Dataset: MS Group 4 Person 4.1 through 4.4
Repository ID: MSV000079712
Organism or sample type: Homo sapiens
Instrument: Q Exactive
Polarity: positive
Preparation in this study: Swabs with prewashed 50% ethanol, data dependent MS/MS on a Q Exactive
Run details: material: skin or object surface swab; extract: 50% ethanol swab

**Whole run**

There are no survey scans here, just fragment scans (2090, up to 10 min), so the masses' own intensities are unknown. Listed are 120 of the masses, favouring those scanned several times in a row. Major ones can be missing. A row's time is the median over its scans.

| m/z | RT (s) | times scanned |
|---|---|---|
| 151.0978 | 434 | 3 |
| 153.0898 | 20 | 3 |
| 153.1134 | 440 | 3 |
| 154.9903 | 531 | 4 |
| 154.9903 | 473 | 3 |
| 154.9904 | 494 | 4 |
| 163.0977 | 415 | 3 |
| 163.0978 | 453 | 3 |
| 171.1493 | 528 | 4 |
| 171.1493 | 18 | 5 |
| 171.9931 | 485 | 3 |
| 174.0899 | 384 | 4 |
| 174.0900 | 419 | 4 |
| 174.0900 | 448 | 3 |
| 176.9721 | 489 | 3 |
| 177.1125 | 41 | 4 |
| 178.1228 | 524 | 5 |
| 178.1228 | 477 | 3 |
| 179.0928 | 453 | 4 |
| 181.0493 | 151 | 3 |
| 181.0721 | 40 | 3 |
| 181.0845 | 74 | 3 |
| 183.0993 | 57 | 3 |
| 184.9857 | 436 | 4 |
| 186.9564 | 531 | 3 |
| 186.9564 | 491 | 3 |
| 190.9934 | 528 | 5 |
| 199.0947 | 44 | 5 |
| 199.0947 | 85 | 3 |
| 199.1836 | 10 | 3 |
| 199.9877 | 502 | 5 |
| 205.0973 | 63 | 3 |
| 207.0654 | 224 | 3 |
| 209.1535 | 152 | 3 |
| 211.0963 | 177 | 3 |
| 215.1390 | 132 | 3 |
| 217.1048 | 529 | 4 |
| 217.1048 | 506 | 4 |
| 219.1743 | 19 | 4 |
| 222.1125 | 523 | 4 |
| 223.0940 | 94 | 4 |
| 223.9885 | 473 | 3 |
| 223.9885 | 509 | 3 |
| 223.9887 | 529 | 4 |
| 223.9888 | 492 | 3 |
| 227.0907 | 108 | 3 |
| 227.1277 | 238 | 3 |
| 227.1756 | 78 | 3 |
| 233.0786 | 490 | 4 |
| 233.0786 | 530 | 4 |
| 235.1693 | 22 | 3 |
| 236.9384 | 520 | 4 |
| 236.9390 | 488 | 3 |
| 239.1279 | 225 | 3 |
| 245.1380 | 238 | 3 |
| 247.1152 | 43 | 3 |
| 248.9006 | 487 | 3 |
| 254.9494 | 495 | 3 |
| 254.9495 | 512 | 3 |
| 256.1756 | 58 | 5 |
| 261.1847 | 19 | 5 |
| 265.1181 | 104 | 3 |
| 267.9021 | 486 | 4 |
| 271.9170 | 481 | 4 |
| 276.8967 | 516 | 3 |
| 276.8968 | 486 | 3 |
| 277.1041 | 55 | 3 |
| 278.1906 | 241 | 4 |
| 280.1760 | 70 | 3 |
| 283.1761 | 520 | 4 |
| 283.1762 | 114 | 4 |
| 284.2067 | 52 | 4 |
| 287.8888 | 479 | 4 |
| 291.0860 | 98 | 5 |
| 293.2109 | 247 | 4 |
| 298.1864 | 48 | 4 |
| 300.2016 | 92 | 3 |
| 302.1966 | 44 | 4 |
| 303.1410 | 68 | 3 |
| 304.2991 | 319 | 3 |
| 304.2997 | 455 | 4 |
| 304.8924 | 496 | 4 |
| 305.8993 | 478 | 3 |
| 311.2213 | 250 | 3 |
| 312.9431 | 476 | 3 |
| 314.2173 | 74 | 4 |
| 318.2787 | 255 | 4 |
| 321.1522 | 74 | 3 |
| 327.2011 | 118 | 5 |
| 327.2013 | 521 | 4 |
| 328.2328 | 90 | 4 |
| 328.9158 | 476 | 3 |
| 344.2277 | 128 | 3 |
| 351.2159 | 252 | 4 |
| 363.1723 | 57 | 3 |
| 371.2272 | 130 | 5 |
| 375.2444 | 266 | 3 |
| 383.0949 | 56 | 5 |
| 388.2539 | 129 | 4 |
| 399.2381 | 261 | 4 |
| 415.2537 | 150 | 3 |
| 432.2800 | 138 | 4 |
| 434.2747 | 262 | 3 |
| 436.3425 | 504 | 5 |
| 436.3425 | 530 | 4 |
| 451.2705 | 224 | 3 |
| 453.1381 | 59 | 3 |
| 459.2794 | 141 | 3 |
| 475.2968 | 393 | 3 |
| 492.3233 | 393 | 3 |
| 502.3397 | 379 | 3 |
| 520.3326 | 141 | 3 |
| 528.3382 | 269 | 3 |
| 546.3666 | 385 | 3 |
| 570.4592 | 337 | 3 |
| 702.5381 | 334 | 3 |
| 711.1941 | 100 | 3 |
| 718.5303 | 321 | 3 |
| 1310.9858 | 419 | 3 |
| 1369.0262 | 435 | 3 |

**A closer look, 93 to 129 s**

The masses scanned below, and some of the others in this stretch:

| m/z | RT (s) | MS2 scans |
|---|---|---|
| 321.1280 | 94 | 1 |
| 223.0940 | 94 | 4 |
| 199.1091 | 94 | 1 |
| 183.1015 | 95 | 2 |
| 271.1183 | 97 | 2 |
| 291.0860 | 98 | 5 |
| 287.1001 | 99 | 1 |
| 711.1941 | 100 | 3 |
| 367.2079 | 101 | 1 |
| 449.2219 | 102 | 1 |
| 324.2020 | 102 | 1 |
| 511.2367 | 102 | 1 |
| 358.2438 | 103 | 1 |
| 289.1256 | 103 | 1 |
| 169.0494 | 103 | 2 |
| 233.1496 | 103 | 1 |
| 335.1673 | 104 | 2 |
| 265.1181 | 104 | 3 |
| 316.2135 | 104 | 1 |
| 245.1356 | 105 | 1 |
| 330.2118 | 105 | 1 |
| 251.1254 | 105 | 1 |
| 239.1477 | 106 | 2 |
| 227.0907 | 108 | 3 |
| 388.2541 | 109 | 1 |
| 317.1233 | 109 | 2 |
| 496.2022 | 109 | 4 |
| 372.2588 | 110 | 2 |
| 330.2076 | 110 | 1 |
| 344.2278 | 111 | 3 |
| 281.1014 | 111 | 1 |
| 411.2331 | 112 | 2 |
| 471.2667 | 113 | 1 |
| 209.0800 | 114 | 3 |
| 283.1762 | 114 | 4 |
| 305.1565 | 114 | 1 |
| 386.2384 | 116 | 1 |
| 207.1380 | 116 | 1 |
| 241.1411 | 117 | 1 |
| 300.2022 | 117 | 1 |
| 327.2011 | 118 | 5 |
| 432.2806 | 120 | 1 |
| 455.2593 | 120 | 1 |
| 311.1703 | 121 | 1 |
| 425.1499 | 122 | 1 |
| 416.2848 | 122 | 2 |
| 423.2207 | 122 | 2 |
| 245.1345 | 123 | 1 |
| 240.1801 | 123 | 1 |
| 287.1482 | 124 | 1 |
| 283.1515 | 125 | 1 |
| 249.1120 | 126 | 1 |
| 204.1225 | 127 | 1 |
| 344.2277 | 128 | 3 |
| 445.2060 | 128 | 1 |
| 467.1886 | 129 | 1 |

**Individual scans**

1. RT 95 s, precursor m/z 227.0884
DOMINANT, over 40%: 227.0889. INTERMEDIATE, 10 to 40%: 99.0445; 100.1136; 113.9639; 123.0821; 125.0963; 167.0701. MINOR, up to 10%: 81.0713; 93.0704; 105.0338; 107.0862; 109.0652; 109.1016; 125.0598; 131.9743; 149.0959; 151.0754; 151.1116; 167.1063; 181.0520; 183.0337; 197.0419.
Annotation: Composition C9H16NaO5+; not identified further. Another ion of the same compound would help confirm this.

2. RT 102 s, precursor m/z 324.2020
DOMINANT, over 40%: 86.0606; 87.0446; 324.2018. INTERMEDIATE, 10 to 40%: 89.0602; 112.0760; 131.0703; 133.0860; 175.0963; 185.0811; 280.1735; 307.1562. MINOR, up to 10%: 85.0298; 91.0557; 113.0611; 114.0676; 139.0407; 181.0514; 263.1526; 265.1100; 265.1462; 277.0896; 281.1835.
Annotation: Tentative composition C14H30NO7+.
Chance of each structure for C14H29NO7 [M+H]+:
CC(=O)NCCOCCOCCOCCOCCOCCO: 21%
NCCCC(=O)OCCOCCOCCOCCOCCO (in silico): 7%
CC(=O)OCCOCCOCCOCCOCCOCCN: 4%
none of these: 68%
Annotated peaks:
86.0606 = C4H8NO+
87.0446 = C4H7O2+
89.0602 = C4H9O2+
112.0760 = C6H10NO+
131.0703 = C6H11O3+
175.0963 = C8H15O4+
324.2018 = precursor

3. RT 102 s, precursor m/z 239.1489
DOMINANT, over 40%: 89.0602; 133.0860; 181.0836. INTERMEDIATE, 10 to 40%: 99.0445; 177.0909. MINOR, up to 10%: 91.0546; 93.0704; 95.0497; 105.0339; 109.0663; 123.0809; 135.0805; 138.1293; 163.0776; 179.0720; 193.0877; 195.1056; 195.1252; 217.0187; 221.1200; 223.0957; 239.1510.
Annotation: [M+H]+ of C10H22O6; a weak lead is pentaethylene glycol, OCCOCCOCCOCCOCCO or something close to it.
Chance of each structure for C10H22O6 [M+H]+:
pentaethylene glycol, OCCOCCOCCOCCOCCO: 43%
none of these: 57%
Annotated peaks:
89.0602 = C4H9O2+
91.0546 = C7H7+
93.0704 = C7H9+
95.0497 = C6H7O+
99.0445 = C5H7O2+
105.0339 = C7H5O+
123.0809 = C8H11O+
135.0805 = C9H11O+
239.1510 = precursor

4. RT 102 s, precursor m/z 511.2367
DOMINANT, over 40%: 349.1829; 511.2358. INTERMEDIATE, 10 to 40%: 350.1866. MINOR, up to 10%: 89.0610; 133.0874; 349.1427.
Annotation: C20H40NaO13+; most likely C20H40O13 as [M+Na]+. No structure assigned. Another ion of the same compound would help confirm this.
Annotated peaks:
349.1829 = C14H30NaO8+
511.2358 = precursor

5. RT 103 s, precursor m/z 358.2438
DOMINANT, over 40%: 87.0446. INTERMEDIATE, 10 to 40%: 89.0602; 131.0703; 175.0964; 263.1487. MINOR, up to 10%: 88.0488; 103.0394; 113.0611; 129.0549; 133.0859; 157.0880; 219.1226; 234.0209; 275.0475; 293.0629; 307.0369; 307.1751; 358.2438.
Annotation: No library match. Formula: undetermined. Fragments with one fitting formula: 131.0703 C6H11O3+, 103.0394 C4H7O3+, 89.0602 C4H9O2+, 87.0446 C4H7O2+.

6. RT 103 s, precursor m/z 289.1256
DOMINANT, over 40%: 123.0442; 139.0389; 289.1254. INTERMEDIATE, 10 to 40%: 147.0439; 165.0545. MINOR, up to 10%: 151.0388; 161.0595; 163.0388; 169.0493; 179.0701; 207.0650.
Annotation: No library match. Formula candidates: C11H22NaO7+, score 0.49. Fragments with one fitting formula: 123.0442 C7H7O2+.

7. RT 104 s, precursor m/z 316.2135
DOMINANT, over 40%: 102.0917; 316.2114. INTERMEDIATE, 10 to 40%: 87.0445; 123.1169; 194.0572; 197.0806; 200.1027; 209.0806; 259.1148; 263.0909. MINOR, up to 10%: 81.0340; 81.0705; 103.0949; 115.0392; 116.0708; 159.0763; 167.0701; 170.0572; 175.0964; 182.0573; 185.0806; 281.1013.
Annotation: C16H30NO5+; most likely C16H29NO5 as [M+H]+. No structure assigned.
Chance of each structure for C16H29NO5 [M+H]+:
COC(=O)CCC(=O)OCCN1C(C)(C)CC(O)CC1(C)C: 13%
none of these: 87%
Annotated peaks:
81.0340 = C5H5O+
81.0705 = C6H9+
87.0445 = C4H7O2+
102.0917 = C5H12NO+
115.0392 = C5H7O3+
116.0708 = C5H10NO2+
123.1169 = C9H15+
167.0701 = C9H11O3+
175.0964 = C8H15O4+
185.0806 = C9H13O4+
316.2114 = precursor

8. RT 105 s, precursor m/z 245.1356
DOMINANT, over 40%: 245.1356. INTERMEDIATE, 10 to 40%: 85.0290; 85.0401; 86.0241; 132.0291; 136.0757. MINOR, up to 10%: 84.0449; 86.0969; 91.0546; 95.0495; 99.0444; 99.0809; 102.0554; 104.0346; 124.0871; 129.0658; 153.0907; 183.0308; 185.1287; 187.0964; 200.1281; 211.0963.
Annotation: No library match. Formula: undetermined. Fragments with one fitting formula: 91.0546 C7H7+.

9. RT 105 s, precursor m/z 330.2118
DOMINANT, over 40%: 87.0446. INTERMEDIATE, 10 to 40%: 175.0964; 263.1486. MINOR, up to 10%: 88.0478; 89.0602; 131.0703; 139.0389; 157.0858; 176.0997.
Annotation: Tentative composition C13H32NO8+. Another ion of the same compound would help confirm this.
Annotated peaks:
87.0446 = C4H7O2+
89.0602 = C4H9O2+
131.0703 = C6H11O3+
175.0964 = C8H15O4+
263.1486 = C12H23O6+

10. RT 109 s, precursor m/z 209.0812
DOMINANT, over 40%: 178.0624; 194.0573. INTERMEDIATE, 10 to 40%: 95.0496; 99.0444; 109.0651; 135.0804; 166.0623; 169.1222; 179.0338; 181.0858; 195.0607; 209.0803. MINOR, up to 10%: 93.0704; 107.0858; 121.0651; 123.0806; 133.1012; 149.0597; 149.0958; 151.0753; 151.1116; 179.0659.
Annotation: C11H13O4+; most likely C11H12O4 as [M+H]+. No structure assigned.
Chance of each structure for C11H12O4 [M+H]+:
4,6,7-trimethoxy-1-benzofuran, COc1cc(OC)c2ccoc2c1OC: 21%
4,5,7-trimethoxy-2-benzofuran, COc1cc(OC)c2cocc2c1OC: 4%
4,5,6-trimethoxy-1-benzofuran, COc1cc2occc2c(OC)c1OC: 4%
none of these: 71%
Annotated peaks:
93.0704 = C7H9+
95.0496 = C6H7O+
99.0444 = C5H7O2+
107.0858 = C8H11+
109.0651 = C7H9O+
121.0651 = C8H9O+ (loss of C3H4O3)
123.0806 = C8H11O+ (loss of C3H2O3)
135.0804 = C9H11O+ (loss of C2H2O3)
149.0597 = C9H9O2+ (loss of C2H4O2)
151.0753 = C9H11O2+ (loss of C2H2O2)
166.0623 = C9H10O3+•
178.0624 = C10H10O3+•
179.0338 = C9H7O4+ (loss of C2H6)
181.0858 = C10H13O3+ (loss of CO)
194.0573 = C10H10O4+•
209.0803 = precursor

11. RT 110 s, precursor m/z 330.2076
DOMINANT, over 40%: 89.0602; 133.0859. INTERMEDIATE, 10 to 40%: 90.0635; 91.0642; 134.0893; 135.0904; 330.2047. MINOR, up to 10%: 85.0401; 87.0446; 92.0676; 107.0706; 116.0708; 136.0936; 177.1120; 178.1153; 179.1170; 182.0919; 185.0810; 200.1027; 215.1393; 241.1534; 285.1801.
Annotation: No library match. Formula: undetermined. Fragments with one fitting formula: 89.0602 C4H9O2+. Often a marker: 89.0602 (polyethylene glycol unit); isomers are possible.

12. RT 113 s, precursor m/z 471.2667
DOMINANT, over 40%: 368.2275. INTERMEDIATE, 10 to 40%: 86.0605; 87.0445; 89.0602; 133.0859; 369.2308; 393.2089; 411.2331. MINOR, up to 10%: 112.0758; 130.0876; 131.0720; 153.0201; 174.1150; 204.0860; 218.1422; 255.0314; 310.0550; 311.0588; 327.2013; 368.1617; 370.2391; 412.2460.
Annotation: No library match. Formula: undetermined. Fragments with one fitting formula: 112.0758 C6H10NO+, 89.0602 C4H9O2+, 87.0445 C4H7O2+, 86.0605 C4H8NO+. Often a marker: 89.0602 (polyethylene glycol unit); isomers are possible.

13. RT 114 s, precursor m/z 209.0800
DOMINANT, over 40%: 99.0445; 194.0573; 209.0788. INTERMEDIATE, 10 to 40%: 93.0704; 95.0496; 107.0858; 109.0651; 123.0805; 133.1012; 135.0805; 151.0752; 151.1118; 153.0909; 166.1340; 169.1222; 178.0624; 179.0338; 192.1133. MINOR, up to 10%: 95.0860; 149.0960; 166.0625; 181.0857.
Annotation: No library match. Formula: undetermined. Neutral losses: C2H2O3 to 135.0805, C3H2O3 to 123.0805. Fragments with one fitting formula: 135.0805 C9H11O+, 123.0805 C8H11O+, 109.0651 C7H9O+, 107.0858 C8H11+, 99.0445 C5H7O2+, 95.0860 C7H11+, 95.0496 C6H7O+, 93.0704 C7H9+.

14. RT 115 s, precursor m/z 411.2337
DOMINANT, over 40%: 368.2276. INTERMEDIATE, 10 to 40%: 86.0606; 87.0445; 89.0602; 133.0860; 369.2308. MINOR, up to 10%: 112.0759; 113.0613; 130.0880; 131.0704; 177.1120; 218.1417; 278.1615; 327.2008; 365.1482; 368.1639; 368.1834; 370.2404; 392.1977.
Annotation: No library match. Formula candidates: C17H35N2O9+, score 0.15. Neutral losses: HNCO to 368.2276. Fragments with one fitting formula: 112.0759 C6H10NO+, 89.0602 C4H9O2+, 87.0445 C4H7O2+, 86.0606 C4H8NO+. Often a marker: 89.0602 (polyethylene glycol unit); isomers are possible.

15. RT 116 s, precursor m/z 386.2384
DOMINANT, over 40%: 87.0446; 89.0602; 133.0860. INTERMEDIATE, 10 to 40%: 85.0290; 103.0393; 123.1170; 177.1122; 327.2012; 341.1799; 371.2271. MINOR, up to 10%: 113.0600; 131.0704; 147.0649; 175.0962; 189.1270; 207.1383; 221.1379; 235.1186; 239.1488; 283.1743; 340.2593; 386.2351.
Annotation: C16H36NO9+; most likely C16H32O9 as [M+NH4]+. No structure assigned. A better scan would help confirm this.
Chance of each structure for C16H32O9 [M+NH4]+:
CCOC(=O)COCCOCCOCCOCCOCCOCCO: 10%
none of these: 90%
Annotated peaks:
85.0290 = C4H5O2+
87.0446 = C4H7O2+
89.0602 = C4H9O2+
103.0393 = C4H7O3+
113.0600 = C6H9O2+
123.1170 = C9H15+
131.0704 = C6H11O3+
207.1383 = C13H19O2+
221.1379 = C10H21O5+
327.2012 = C14H31O8+ (loss of C2H5NO)
341.1799 = C14H29O9+ (loss of C2H7N)
386.2351 = precursor

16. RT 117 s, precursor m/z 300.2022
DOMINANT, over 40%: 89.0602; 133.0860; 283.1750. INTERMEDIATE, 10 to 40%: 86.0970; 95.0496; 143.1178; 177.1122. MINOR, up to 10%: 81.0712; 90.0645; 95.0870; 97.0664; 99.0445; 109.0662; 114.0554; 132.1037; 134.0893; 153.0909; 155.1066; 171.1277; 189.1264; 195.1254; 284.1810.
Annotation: Likely Hexaethylene glycol, OCCOCCOCCOCCOCCOCCO (C12H26O7, [M+NH4]+). Likely class: Organooxygen compounds.
Chance of each structure for C12H26O7 [M+NH4]+:
Hexaethylene glycol, OCCOCCOCCOCCOCCOCCO: 87%
none of these: 13%
Annotated peaks:
89.0602 = C4H9O2+ (*CCOCCO)
95.0496 = C6H7O+
99.0445 = C5H7O2+
153.0909 = C9H13O2+
155.1066 = C9H15O2+
283.1750 = C12H27O7+ (loss of NH3)

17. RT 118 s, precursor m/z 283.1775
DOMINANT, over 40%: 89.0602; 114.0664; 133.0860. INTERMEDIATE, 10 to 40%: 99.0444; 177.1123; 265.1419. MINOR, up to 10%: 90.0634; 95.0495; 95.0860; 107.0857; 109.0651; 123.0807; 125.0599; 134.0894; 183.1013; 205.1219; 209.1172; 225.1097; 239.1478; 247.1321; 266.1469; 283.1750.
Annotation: Appears at about the same time as scan 16, and the two masses fit one molecule, C12H26O7, as [M+NH4]+ there and [M+H]+ here. The ion is then C12H27O7+.
Chance of each structure for C12H26O7 [M+H]+:
Hexaethylene glycol, OCCOCCOCCOCCOCCOCCO: 16%
none of these: 84%
Annotated peaks:
89.0602 = C4H9O2+
95.0495 = C6H7O+
99.0444 = C5H7O2+
109.0651 = C7H9O+
123.0807 = C8H11O+
283.1750 = precursor

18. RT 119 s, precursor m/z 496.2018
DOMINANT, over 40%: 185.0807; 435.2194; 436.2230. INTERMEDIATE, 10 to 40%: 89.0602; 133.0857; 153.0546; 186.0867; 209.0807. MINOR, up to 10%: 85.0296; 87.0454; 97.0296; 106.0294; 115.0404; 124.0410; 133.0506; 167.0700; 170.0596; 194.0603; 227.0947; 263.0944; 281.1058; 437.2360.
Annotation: [M+NH4]+ of C20H30O13; a weak lead is Kelampayoside A, COc1cc(OC2OC(COC3OCC(O)(CO)C3O)C(O)C(O)C2O)cc(OC)c1OC or something close to it.
Annotated peaks:
89.0602 = C4H9O2+
133.0506 = C5H9O4+
153.0546 = C8H9O3+
167.0700 = C9H11O3+
170.0596 = C11H8NO+
185.0807 = C9H13O4+
194.0603 = C13H8NO+
209.0807 = C11H13O4+

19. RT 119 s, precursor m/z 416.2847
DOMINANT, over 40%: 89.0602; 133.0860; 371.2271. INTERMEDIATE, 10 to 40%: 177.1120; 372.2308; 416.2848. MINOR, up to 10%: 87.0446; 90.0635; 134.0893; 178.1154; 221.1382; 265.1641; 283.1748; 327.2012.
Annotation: C18H42NO9+; most likely C18H38O9 as [M+NH4]+. No structure assigned. Likely class: Organooxygen compounds.
Chance of each structure for C18H38O9 [M+NH4]+:
3,6,9,12,15,18,21,24-octaoxahexacosan-1-ol, CCOCCOCCOCCOCCOCCOCCOCCOCCO: 41%
none of these: 59%
Annotated peaks:
89.0602 = C4H9O2+
221.1382 = C10H21O5+
283.1748 = C12H27O7+
327.2012 = C14H31O8+ (loss of C4H11NO)
371.2271 = C16H35O9+ (loss of C2H7N)
416.2848 = precursor

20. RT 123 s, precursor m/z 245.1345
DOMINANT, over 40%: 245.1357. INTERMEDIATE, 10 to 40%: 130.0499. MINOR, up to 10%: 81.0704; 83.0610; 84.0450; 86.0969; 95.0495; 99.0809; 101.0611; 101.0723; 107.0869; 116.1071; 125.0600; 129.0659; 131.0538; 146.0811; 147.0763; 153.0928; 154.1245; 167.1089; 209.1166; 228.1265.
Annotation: Tentative composition C10H22NaO5+. Another ion of the same compound would help confirm this.

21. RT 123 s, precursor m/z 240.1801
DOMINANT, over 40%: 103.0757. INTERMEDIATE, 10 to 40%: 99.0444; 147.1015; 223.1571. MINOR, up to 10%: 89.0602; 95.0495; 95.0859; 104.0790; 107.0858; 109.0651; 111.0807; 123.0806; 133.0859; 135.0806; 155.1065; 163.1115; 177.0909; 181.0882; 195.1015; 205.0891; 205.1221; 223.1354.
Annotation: Likely Tetraglyme, COCCOCCOCCOCCOC (C10H22O5, [M+NH4]+). Likely class: Organooxygen compounds.
Chance of each structure for C10H22O5 [M+NH4]+:
Tetraglyme, COCCOCCOCCOCCOC: 86%
none of these: 14%
Annotated peaks:
89.0602 = C4H9O2+ (*COCCOC)
95.0495 = C6H7O+
95.0859 = C7H11+
99.0444 = C5H7O2+
103.0757 = C5H11O2+ (*CCOCCOC)
107.0858 = C8H11+
109.0651 = C7H9O+
111.0807 = C7H11O+
123.0806 = C8H11O+
147.1015 = C7H15O3+ (*CCOCCOCCOC)
155.1065 = C9H15O2+

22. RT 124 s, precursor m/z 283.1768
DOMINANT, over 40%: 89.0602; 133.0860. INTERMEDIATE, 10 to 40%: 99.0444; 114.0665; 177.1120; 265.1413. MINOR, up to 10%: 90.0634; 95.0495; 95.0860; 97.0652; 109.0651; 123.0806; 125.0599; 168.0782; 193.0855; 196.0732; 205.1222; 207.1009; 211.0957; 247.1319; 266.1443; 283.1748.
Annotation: Elutes with scan 16, and the two masses fit one molecule, C12H26O7, as [M+NH4]+ there and [M+H]+ here. The ion is then C12H27O7+.
Chance of each structure for C12H26O7 [M+H]+:
Hexaethylene glycol, OCCOCCOCCOCCOCCOCCO: 16%
none of these: 84%
Annotated peaks:
89.0602 = C4H9O2+
95.0495 = C6H7O+
95.0860 = C7H11+
97.0652 = C6H9O+
99.0444 = C5H7O2+
109.0651 = C7H9O+
123.0806 = C8H11O+
125.0599 = C7H9O2+
283.1748 = precursor

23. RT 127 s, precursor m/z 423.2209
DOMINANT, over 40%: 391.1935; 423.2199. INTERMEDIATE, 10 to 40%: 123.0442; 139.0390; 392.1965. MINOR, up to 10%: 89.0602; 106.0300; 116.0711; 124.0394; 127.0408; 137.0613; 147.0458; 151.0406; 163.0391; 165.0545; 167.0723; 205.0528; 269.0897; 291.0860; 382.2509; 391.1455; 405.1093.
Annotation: Tentative composition C17H36NaO10+. Another ion of the same compound would help confirm this.
Annotated peaks:
89.0602 = C4H9O2+
123.0442 = C7H7O2+
139.0390 = C7H7O3+
163.0391 = C9H7O3+
165.0545 = C9H9O3+
391.1935 = C16H32NaO9+ (loss of CH4O)
423.2199 = precursor

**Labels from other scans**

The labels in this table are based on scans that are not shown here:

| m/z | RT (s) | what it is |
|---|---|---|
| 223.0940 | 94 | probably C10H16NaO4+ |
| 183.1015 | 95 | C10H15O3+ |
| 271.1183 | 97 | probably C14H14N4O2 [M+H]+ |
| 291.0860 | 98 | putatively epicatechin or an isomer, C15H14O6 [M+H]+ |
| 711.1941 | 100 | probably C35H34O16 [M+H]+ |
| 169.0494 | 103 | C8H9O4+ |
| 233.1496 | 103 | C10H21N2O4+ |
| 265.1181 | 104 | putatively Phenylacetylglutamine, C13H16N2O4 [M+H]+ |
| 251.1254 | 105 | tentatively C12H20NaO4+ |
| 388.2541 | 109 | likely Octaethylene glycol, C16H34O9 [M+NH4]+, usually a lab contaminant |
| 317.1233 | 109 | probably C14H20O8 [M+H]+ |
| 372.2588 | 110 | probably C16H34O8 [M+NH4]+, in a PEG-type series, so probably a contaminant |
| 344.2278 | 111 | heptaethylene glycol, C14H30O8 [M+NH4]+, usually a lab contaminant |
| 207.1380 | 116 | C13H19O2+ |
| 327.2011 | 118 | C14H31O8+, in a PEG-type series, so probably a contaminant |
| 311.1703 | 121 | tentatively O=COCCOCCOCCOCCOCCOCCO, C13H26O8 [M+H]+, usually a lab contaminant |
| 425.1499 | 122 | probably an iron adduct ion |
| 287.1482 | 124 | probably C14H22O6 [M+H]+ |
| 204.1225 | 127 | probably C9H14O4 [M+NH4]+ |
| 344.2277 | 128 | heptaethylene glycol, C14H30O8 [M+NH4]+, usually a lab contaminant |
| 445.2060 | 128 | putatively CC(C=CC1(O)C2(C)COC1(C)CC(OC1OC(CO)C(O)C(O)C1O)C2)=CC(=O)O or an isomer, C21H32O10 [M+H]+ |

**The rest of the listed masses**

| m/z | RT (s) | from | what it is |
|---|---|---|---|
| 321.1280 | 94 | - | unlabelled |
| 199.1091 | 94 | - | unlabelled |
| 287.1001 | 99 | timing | probably [M+Na]+ of the molecule that gives 265.1181 (putatively Phenylacetylglutamine) |
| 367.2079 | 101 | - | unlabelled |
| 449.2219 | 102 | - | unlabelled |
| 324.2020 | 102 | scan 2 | tentatively C14H30NO7+ |
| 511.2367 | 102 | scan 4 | probably C20H40O13 [M+Na]+ |
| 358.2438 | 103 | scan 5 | unlabelled |
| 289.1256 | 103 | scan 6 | unlabelled |
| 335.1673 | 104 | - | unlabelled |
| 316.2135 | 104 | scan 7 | probably C16H29NO5 [M+H]+ |
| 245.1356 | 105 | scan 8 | unlabelled |
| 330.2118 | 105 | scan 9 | tentatively C13H32NO8+ |
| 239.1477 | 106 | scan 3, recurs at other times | tentatively pentaethylene glycol or an isomer, C10H22O6 [M+H]+, usually a lab contaminant (perhaps background, or a peak's tail) |
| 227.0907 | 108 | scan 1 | probably C9H16NaO5+ |
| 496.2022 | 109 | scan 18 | tentatively Kelampayoside A or an isomer, C20H30O13 [M+NH4]+ |
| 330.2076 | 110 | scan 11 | unlabelled |
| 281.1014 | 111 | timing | probably [M+H-2H2O]+ of the molecule that gives 317.1233 (C14H20O8) |
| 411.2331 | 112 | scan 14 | unlabelled |
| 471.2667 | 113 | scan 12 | unlabelled |
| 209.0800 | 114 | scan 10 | probably C11H12O4 [M+H]+ |
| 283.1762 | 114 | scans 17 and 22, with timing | probably [M+H]+ of the molecule that gives 300.2022 (likely Hexaethylene glycol), usually a lab contaminant |
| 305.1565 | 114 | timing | probably [M+Na]+ of the molecule that gives 300.2022 (likely Hexaethylene glycol), usually a lab contaminant |
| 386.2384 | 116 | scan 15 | probably C16H32O9 [M+NH4]+ |
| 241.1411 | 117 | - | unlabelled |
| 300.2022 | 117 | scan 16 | likely Hexaethylene glycol, C12H26O7 [M+NH4]+, usually a lab contaminant |
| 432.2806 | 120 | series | likely a PEG-type polymer or detergent, one of a series with steps of C2H4O |
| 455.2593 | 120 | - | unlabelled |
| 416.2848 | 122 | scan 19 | probably C18H38O9 [M+NH4]+, in a PEG-type series, so probably a contaminant |
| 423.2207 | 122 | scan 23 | tentatively C17H36NaO10+ |
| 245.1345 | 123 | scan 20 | tentatively C10H22NaO5+ |
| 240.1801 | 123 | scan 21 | likely Tetraglyme, C10H22O5 [M+NH4]+, usually a lab contaminant |
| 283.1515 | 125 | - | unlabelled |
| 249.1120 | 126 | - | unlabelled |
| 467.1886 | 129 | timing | probably [M+Na]+ of the molecule that gives 445.2060 (C21H32O10) |

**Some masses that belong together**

- At 104 s, 2 masses probably come from one molecule, putatively Phenylacetylglutamine (C13H16N2O4): 265.1181 [M+H]+ and 287.1001 [M+Na]+.
- At 109 s, 2 masses probably come from one molecule, C14H20O8: 317.1233 [M+H]+ and 281.1014 [M+H-2H2O]+.
- At 117 s, 3 masses probably come from one molecule, likely Hexaethylene glycol (C12H26O7), usually a lab contaminant: 300.2022 [M+NH4]+, 283.1762 [M+H]+ and 305.1565 [M+Na]+.
- At 128 s, 2 masses probably come from one molecule, putatively CC(C=CC1(O)C2(C)COC1(C)CC(OC1OC(CO)C(O)C(O)C1O)C2)=CC(=O)O or an isomer (C21H32O10): 445.2060 [M+H]+ and 467.1886 [M+Na]+.